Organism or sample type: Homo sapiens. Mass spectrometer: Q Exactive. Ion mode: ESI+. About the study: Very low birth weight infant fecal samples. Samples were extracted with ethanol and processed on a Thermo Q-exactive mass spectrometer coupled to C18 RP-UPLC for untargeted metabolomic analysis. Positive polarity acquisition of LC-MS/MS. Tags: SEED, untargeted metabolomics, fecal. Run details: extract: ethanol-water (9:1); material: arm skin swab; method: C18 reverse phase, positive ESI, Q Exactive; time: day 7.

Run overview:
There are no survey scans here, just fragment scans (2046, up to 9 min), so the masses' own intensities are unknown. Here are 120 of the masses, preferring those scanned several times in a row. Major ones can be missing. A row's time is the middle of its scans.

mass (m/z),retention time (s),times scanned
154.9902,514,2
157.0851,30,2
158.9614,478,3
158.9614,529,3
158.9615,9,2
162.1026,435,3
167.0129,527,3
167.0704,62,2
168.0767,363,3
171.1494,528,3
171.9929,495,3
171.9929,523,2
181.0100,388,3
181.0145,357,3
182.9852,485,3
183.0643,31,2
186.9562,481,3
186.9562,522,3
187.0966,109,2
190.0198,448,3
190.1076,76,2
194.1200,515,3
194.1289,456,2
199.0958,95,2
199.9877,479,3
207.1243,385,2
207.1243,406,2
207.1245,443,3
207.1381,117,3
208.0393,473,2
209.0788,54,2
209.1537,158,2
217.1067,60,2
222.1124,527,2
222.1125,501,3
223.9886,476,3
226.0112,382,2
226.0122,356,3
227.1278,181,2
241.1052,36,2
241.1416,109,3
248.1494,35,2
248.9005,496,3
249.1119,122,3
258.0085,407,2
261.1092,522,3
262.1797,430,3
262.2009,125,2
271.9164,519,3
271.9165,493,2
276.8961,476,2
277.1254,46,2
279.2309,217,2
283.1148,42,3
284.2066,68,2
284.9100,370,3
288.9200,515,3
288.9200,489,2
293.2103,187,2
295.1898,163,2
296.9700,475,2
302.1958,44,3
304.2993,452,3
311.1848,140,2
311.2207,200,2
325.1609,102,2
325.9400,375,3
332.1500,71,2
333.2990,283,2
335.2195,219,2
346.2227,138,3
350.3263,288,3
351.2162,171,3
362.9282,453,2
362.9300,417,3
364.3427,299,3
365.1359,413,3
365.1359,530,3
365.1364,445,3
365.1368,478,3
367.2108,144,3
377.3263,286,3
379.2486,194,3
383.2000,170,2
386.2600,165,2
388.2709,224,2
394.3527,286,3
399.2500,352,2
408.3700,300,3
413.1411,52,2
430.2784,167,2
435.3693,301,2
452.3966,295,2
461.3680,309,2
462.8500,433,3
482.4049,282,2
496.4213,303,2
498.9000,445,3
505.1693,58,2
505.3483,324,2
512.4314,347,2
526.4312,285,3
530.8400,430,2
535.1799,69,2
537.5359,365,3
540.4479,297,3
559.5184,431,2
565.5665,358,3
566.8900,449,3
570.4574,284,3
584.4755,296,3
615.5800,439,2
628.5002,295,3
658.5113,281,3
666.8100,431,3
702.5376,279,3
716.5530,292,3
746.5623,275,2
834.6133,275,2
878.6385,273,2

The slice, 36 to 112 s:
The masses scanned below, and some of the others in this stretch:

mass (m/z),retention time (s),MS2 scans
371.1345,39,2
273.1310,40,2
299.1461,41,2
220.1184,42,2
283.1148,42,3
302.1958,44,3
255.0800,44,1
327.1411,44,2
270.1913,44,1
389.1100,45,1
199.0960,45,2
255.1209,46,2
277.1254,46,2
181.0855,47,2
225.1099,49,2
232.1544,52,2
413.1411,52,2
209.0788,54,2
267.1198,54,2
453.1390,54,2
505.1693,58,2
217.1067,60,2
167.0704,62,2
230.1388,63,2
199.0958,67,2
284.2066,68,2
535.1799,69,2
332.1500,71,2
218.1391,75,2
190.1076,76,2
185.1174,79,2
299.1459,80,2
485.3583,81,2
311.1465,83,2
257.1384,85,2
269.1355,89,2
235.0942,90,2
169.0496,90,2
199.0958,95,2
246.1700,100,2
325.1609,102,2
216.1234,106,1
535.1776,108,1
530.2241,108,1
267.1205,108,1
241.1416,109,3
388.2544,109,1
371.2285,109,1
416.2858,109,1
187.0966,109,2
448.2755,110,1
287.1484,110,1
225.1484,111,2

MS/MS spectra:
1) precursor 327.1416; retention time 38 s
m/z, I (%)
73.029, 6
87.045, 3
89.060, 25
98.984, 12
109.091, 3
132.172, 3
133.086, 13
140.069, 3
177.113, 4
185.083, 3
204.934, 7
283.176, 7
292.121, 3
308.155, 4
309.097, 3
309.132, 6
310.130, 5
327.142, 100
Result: Tentative composition C14H24NaO7+. This spectrum alone may not be enough to confirm it. (p = 0.57).
Peaks: 73.029 C3H5O2+; 87.045 C4H7O2+; 89.060 C4H9O2+; 133.086 C6H13O3+; 177.113 C8H17O4+; 309.132 C14H22NaO6+ (H2O lost); 327.142 C14H24NaO7+ precursor

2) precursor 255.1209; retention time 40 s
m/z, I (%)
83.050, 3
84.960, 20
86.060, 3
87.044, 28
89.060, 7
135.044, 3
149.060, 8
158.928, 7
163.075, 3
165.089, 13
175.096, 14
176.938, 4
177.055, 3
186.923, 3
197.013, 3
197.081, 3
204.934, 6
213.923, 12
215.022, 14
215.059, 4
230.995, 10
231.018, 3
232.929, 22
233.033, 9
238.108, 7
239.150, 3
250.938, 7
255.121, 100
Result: Tentative composition C11H20NaO5+. A better scan would help confirm this.

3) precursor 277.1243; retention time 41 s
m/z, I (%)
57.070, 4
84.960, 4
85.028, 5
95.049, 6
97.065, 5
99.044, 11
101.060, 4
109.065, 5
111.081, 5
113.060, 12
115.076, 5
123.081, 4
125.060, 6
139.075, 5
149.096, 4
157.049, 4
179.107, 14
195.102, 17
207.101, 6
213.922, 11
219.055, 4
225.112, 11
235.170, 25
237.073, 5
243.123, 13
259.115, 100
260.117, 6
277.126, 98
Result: Tentative composition C10H22NaO7+. A better scan would help confirm this. (p = 0.63).
Peaks: 85.028 C4H5O2+; 95.049 C6H7O+; 97.065 C6H9O+; 99.044 C5H7O2+; 109.065 C7H9O+; 111.081 C7H11O+; 113.060 C6H9O2+; 115.076 C6H11O2+; 125.060 C7H9O2+; 139.075 C8H11O2+; 149.096 C10H13O+; 157.049 C7H9O4+; 259.115 C10H20NaO6+ (H2O lost); 277.126 C10H22NaO7+ precursor

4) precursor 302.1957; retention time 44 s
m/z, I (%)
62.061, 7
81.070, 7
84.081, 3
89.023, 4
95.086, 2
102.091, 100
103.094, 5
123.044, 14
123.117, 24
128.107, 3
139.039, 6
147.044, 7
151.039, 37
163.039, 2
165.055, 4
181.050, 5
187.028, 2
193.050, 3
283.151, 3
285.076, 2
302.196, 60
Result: Likely CC1(C)CC(OC(=O)CCC(=O)O)CC(C)(C)N1CCO (C15H27NO5, [M+H]+). (p = 0.71).
Peaks: 62.061 C2H8NO+; 81.070 C6H9+; 102.091 C5H12NO+; 123.044 C7H7O2+; 123.117 C9H15+; 139.039 C7H7O3+; 147.044 C9H7O2+; 151.039 C8H7O3+; 165.055 C9H9O3+; 302.196 C15H28NO5+ precursor
Candidates for C15H27NO5 [M+H]+, with the chance of each: 71% CC1(C)CC(OC(=O)CCC(=O)O)CC(C)(C)N1CCO; 29% something else

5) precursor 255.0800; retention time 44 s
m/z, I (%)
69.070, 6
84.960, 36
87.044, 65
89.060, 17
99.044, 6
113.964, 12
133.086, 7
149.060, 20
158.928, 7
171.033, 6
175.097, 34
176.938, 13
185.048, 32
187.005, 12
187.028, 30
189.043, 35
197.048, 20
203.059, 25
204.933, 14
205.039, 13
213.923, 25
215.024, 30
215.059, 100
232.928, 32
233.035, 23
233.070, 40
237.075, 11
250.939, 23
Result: By mass alone: 99.044 C5H7O2+, 89.060 C4H9O2+, 87.044 C4H7O2+, 69.070 C5H9+. Formula: undetermined. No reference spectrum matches.

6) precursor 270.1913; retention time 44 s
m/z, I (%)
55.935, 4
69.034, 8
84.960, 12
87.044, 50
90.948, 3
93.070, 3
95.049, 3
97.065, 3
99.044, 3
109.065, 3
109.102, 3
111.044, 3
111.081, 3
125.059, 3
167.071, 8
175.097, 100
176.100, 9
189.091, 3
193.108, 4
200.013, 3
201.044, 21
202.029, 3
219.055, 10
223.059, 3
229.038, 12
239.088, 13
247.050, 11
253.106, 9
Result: Tentative composition C11H28NO6+. (p = 0.51).
Peaks: 69.034 C4H5O+; 87.044 C4H7O2+; 175.097 C8H15O4+; 193.108 C8H17O5+

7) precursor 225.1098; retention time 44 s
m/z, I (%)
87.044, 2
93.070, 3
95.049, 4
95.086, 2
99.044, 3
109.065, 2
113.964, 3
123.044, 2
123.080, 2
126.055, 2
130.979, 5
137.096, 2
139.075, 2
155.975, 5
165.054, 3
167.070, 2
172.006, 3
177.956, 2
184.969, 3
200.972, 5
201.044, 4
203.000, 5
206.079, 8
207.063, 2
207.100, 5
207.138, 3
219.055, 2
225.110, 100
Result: C10H18NaO4+; most likely C10H18O4 as [M+Na]+. No structure assigned.

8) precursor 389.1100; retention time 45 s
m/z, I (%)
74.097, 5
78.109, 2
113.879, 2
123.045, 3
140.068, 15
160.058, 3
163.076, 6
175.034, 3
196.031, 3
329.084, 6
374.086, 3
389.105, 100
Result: By mass alone: 123.045 C7H7O2+, 74.097 C4H12N+. Formula: undetermined. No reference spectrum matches.

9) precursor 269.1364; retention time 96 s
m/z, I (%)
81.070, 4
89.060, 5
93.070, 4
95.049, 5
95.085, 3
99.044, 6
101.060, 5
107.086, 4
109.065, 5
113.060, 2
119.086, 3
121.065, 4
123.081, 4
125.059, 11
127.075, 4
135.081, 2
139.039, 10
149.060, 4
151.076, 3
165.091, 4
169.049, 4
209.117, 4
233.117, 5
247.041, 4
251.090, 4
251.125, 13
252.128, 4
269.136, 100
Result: Composition C12H22NaO5+; not identified further. Another ion of the same compound would help confirm this. (p = 0.98).
Peaks: 81.070 C6H9+; 89.060 C4H9O2+; 93.070 C7H9+; 95.049 C6H7O+; 95.085 C7H11+; 99.044 C5H7O2+; 101.060 C5H9O2+; 107.086 C8H11+; 109.065 C7H9O+; 113.060 C6H9O2+; 119.086 C9H11+; 121.065 C8H9O+; 125.059 C7H9O2+; 127.075 C7H11O2+; 135.081 C9H11O+; 139.039 C7H7O3+; 149.060 C9H9O2+; 151.076 C9H11O2+; 165.091 C10H13O2+; 209.117 C12H17O3+; 251.125 C12H20NaO4+ (H2O lost); 269.136 C12H22NaO5+ precursor

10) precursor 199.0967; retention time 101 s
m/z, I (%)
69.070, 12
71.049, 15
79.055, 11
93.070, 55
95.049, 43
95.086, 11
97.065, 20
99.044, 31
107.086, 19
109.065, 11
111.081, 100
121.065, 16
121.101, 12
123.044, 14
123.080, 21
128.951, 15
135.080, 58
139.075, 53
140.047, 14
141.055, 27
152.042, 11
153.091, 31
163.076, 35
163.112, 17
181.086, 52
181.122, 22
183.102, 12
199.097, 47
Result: Composition C10H15O4+; not identified further. (p = 0.99).
Peaks: 69.070 C5H9+; 71.049 C4H7O+; 79.055 C6H7+; 93.070 C7H9+; 95.049 C6H7O+; 95.086 C7H11+; 97.065 C6H9O+; 99.044 C5H7O2+; 107.086 C8H11+ (C2H4O4 lost); 109.065 C7H9O+ (C3H6O3 lost); 111.081 C7H11O+ (C3H4O3 lost); 121.065 C8H9O+ (C2H6O3 lost); 121.101 C9H13+ (CH2O4 lost); 123.044 C7H7O2+ (C3H8O2 lost); 135.080 C9H11O+ (CH2O2 + H2O lost); 139.075 C8H11O2+ (C2H4O2 lost); 140.047 C7H8O3+•; 141.055 C7H9O3+ (C3H6O lost); 153.091 C9H13O2+ (CH2O2 lost); 163.076 C10H11O2+ (2 H2O lost); 181.086 C10H13O3+ (H2O lost); 199.097 C10H15O4+ precursor

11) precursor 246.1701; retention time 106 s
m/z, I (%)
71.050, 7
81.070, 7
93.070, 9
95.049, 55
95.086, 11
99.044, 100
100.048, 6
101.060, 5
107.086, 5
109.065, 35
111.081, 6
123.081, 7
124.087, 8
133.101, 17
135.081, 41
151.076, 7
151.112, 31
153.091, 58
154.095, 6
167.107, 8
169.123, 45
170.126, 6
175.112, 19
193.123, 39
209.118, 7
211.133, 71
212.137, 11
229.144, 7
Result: Composition C12H24NO4+; not identified further. (p = 1.00).
Peaks: 71.050 C4H7O+; 81.070 C6H9+; 93.070 C7H9+; 95.049 C6H7O+; 95.086 C7H11+; 99.044 C5H7O2+; 101.060 C5H9O2+; 107.086 C8H11+; 109.065 C7H9O+; 111.081 C7H11O+; 133.101 C10H13+; 135.081 C9H11O+; 151.076 C9H11O2+; 151.112 C10H15O+; 153.091 C9H13O2+; 167.107 C10H15O2+; 169.123 C10H17O2+ (C2H7NO2 lost); 175.112 C12H15O+; 193.123 C12H17O2+ (2 H2O + NH3 lost); 211.133 C12H19O3+ (H2O + NH3 lost); 229.144 C12H21O4+ (NH3 lost)

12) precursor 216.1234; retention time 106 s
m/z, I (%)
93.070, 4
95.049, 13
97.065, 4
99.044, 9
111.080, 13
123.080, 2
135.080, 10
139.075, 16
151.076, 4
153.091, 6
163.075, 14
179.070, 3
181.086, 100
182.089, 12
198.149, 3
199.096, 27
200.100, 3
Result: C10H18NO4+; most likely C10H14O4 as [M+NH4]+. No structure assigned. (p = 0.98).
Peaks: 93.070 C7H9+; 95.049 C6H7O+; 99.044 C5H7O2+; 111.080 C7H11O+; 135.080 C9H11O+; 139.075 C8H11O2+ (C2H7NO2 lost); 153.091 C9H13O2+ (CH5NO2 lost); 163.075 C10H11O2+ (2 H2O + NH3 lost); 181.086 C10H13O3+ (H2O + NH3 lost); 199.096 C10H15O4+ (NH3 lost)
Candidates for C10H14O4 [M+NH4]+, with the chance of each: 15% 1-(2-methyl-5-oxooxolan-2-yl)pentane-1,4-dione, CC(=O)CCC(=O)C1(C)CCC(=O)O1; 3% 5-methyl-5-[(5-oxooxolan-2-yl)methyl]oxolan-2-one, CC1(CC2CCC(=O)O2)CCC(=O)O1; 82% something else

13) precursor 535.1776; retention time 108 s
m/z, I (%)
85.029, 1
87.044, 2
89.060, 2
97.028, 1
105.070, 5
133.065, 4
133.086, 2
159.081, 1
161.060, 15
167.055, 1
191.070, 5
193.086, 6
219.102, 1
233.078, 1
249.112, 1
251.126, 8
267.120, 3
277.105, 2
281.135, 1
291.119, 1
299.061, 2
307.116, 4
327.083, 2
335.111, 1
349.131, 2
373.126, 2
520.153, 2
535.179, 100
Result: C24H32NaO12+; most likely C24H32O12 as [M+Na]+. No structure assigned. (p = 0.79).
Peaks: 85.029 C4H5O2+; 87.044 C4H7O2+; 89.060 C4H9O2+; 97.028 C5H5O2+; 105.070 C8H9+; 133.065 C9H9O+; 133.086 C6H13O3+; 159.081 C11H11O+; 161.060 C10H9O2+; 167.055 C5H11O6+; 191.070 C11H11O3+; 193.086 C11H13O3+; 219.102 C13H15O3+; 233.078 C11H14NaO4+; 249.112 C14H17O4+; 251.126 C12H20NaO4+; 267.120 C12H20NaO5+; 277.105 C13H18NaO5+; 281.135 C13H22NaO5+; 291.119 C14H20NaO5+; 299.061 C9H15O11+; 327.083 C16H16NaO6+; 335.111 C15H20NaO7+; 373.126 C18H22NaO7+; 520.153 C23H29NaO12+•; 535.179 C24H32NaO12+ precursor

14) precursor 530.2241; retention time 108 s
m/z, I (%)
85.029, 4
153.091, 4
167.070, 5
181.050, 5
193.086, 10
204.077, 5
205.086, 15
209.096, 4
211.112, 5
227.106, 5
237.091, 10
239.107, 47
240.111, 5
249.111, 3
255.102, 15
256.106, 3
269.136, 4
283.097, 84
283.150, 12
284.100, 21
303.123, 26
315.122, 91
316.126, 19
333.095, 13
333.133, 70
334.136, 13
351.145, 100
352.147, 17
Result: Elutes with scan 13, and together they fit one molecule, C24H32O12, as [M+Na]+ there and [M+NH4]+ here. The ion is then C24H36NO12+.
Peaks: 85.029 C4H5O2+; 153.091 C9H13O2+; 167.070 C9H11O3+; 181.050 C9H9O4+; 193.086 C11H13O3+; 205.086 C12H13O3+; 209.096 C15H13O+; 211.112 C15H15O+; 227.106 C15H15O2+; 237.091 C16H13O2+; 239.107 C16H15O2+; 255.102 C16H15O3+; 283.097 C17H15O4+; 303.123 C17H19O5+; 333.133 C18H21O6+; 351.145 C18H23O7+

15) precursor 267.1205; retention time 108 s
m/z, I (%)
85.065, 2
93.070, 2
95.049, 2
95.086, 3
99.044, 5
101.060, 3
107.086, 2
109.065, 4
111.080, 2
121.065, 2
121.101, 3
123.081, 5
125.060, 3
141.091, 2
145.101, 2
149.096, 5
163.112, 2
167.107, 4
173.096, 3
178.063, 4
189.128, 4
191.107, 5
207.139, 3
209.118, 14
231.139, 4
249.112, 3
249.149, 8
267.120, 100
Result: C12H20NaO5+; most likely C12H20O5 as [M+Na]+. No structure assigned. (p = 0.87).
Peaks: 85.065 C5H9O+; 93.070 C7H9+; 95.049 C6H7O+; 95.086 C7H11+; 99.044 C5H7O2+; 101.060 C5H9O2+; 107.086 C8H11+; 109.065 C7H9O+; 111.080 C7H11O+; 121.065 C8H9O+; 121.101 C9H13+; 125.060 C7H9O2+; 141.091 C8H13O2+; 145.101 C11H13+; 149.096 C10H13O+; 163.112 C11H15O+; 167.107 C10H15O2+; 173.096 C12H13O+; 191.107 C12H15O2+; 209.118 C12H17O3+; 267.120 C12H20NaO5+ precursor

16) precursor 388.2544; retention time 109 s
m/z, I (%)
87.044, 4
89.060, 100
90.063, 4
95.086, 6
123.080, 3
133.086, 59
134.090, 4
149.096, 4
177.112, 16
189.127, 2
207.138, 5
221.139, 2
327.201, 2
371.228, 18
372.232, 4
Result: Likely Octaethylene glycol, OCCOCCOCCOCCOCCOCCOCCOCCO (C16H34O9, [M+NH4]+). (p = 0.89). Likely class: Organooxygen compounds.
Peaks: 89.060 C4H9O2+ (*CCOCCO); 95.086 C7H11+; 133.086 C6H13O3+ (*CCOCCOCCO); 149.096 C10H13O+; 177.112 C8H17O4+ (*CCOCCOCCOCCO); 207.138 C13H19O2+; 371.228 C16H35O9+ (NH3 lost)
Candidates for C16H34O9 [M+NH4]+, with the chance of each: 89% Octaethylene glycol, OCCOCCOCCOCCOCCOCCOCCOCCO; 11% something else

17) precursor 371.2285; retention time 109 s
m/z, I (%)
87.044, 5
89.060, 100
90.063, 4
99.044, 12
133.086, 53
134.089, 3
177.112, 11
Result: Comes out with scan 16, and together they fit one molecule, C16H34O9, as [M+NH4]+ there and [M+H]+ here. C16H34O9, seen as [M+H]+; assigned to Octaethylene glycol, OCCOCCOCCOCCOCCOCCOCCOCCO. (p = 0.91). Likely class: Organooxygen compounds.
Peaks: 87.044 C4H7O2+; 89.060 C4H9O2+ (*CCOCCO); 99.044 C5H7O2+; 133.086 C6H13O3+ (*CCOCCOCCO); 177.112 C8H17O4+ (*CCOCCOCCOCCO)
Candidates for C16H34O9 [M+H]+, with the chance of each: 91% Octaethylene glycol, OCCOCCOCCOCCOCCOCCOCCOCCO; 9% something else

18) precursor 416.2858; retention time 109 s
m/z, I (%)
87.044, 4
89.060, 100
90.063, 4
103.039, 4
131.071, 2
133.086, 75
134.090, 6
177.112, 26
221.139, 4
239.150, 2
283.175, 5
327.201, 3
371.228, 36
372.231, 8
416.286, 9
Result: C18H42NO9+; most likely C18H38O9 as [M+NH4]+. No structure assigned. (p = 0.84). Likely class: Organooxygen compounds.
Peaks: 87.044 C4H7O2+; 89.060 C4H9O2+; 103.039 C4H7O3+; 133.086 C6H13O3+; 177.112 C8H17O4+; 283.175 C12H27O7+; 371.228 C16H35O9+ (C2H7N lost); 416.286 C18H42NO9+ precursor
Candidates for C18H38O9 [M+NH4]+, with the chance of each: 41% 3,6,9,12,15,18,21,24-octaoxahexacosan-1-ol, CCOCCOCCOCCOCCOCCOCCOCCOCCO; 59% something else

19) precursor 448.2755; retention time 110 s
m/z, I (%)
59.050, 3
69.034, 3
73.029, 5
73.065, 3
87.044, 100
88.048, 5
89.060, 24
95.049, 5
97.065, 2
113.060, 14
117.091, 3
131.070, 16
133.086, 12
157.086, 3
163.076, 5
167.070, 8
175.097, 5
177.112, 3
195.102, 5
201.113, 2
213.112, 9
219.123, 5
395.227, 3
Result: Tentative composition C18H42NO11+. (p = 0.66).
Peaks: 73.029 C3H5O2+; 87.044 C4H7O2+; 89.060 C4H9O2+; 95.049 C6H7O+; 113.060 C6H9O2+; 131.070 C6H11O3+; 133.086 C6H13O3+; 163.076 C10H11O2+; 167.070 C9H11O3+; 175.097 C8H15O4+; 195.102 C11H15O3+; 213.112 C11H17O4+; 219.123 C10H19O5+

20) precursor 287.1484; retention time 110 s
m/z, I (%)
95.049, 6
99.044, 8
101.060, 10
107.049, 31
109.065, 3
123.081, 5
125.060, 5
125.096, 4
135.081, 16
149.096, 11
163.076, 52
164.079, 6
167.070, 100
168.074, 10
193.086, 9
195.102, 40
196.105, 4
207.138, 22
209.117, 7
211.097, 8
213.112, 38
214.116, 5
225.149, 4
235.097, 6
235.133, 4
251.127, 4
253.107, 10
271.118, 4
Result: C14H23O6+; most likely C14H22O6 as [M+H]+. No structure assigned. (p = 0.86).
Peaks: 95.049 C6H7O+; 99.044 C5H7O2+; 101.060 C5H9O2+; 107.049 C7H7O+; 125.060 C7H9O2+; 135.081 C9H11O+; 149.096 C10H13O+; 167.070 C9H11O3+; 193.086 C11H13O3+; 195.102 C11H15O3+ (C3H8O3 lost); 207.138 C13H19O2+ (CH4O4 lost); 209.117 C12H17O3+ (C2H6O3 lost); 211.097 C11H15O4+ (C3H8O2 lost); 213.112 C11H17O4+ (C3H6O2 lost); 225.149 C13H21O3+ (CH2O3 lost); 235.097 C13H15O4+; 253.107 C13H17O5+
Candidates for C14H22O6 [M+H]+, with the chance of each: 14% COc1cc(CCCO)cc(OC)c1OC(CO)CO; 86% something else

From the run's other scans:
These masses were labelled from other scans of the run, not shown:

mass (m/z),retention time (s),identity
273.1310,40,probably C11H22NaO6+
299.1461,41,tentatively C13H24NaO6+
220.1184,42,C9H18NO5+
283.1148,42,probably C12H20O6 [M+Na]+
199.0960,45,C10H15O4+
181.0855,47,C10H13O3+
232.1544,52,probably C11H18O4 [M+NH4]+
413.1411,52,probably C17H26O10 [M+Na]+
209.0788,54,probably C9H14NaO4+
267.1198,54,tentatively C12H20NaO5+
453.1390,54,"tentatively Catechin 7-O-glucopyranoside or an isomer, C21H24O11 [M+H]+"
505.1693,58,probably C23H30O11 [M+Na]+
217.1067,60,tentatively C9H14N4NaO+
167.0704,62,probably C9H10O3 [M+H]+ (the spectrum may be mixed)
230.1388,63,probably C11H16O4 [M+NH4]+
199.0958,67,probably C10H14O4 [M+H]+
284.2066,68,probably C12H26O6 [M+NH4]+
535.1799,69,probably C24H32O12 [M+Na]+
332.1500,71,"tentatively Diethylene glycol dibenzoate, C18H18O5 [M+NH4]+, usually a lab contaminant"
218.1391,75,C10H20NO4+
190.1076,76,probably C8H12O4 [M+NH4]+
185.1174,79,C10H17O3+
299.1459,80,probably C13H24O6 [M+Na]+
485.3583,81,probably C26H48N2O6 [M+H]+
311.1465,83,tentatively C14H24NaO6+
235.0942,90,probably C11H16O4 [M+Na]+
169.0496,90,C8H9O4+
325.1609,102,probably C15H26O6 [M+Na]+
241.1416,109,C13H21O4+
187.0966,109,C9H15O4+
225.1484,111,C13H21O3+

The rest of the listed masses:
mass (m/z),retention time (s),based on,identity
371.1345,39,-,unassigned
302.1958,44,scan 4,"likely CC1(C)CC(OC(=O)CCC(=O)O)CC(C)(C)N1CCO, C15H27NO5 [M+H]+, usually a lab contaminant"
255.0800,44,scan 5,unassigned
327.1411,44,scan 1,tentatively C14H24NaO7+
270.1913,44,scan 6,tentatively C11H28NO6+
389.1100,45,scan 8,unassigned
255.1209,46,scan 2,tentatively C11H20NaO5+
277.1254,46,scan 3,tentatively C10H22NaO7+
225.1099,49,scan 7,probably C10H18O4 [M+Na]+
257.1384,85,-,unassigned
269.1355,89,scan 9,probably C12H22NaO5+
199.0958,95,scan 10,C10H15O4+
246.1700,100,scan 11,C12H24NO4+
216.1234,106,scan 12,probably C10H14O4 [M+NH4]+
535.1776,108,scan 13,probably C24H32O12 [M+Na]+
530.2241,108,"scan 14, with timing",probably [M+NH4]+ of the molecule that gives 535.1776 (C24H32O12)
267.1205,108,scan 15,probably C12H20O5 [M+Na]+
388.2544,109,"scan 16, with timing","probably [M+NH4]+ of the molecule that gives 371.2285 (Octaethylene glycol), usually a lab contaminant"
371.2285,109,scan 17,"Octaethylene glycol, C16H34O9 [M+H]+, usually a lab contaminant"
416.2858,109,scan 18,"probably C18H38O9 [M+NH4]+, in a PEG-type series, so probably a contaminant"
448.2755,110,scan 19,"tentatively C18H42NO11+, in a PEG-type series, so probably a contaminant"
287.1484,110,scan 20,probably C14H22O6 [M+H]+

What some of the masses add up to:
- At 108 s, 2 masses probably come from one molecule, C24H32O12: 535.1776 [M+Na]+ and 530.2241 [M+NH4]+.
- At 109 s, 2 masses probably come from one molecule, Octaethylene glycol (C16H34O9), usually a lab contaminant: 371.2285 [M+H]+ and 388.2544 [M+NH4]+.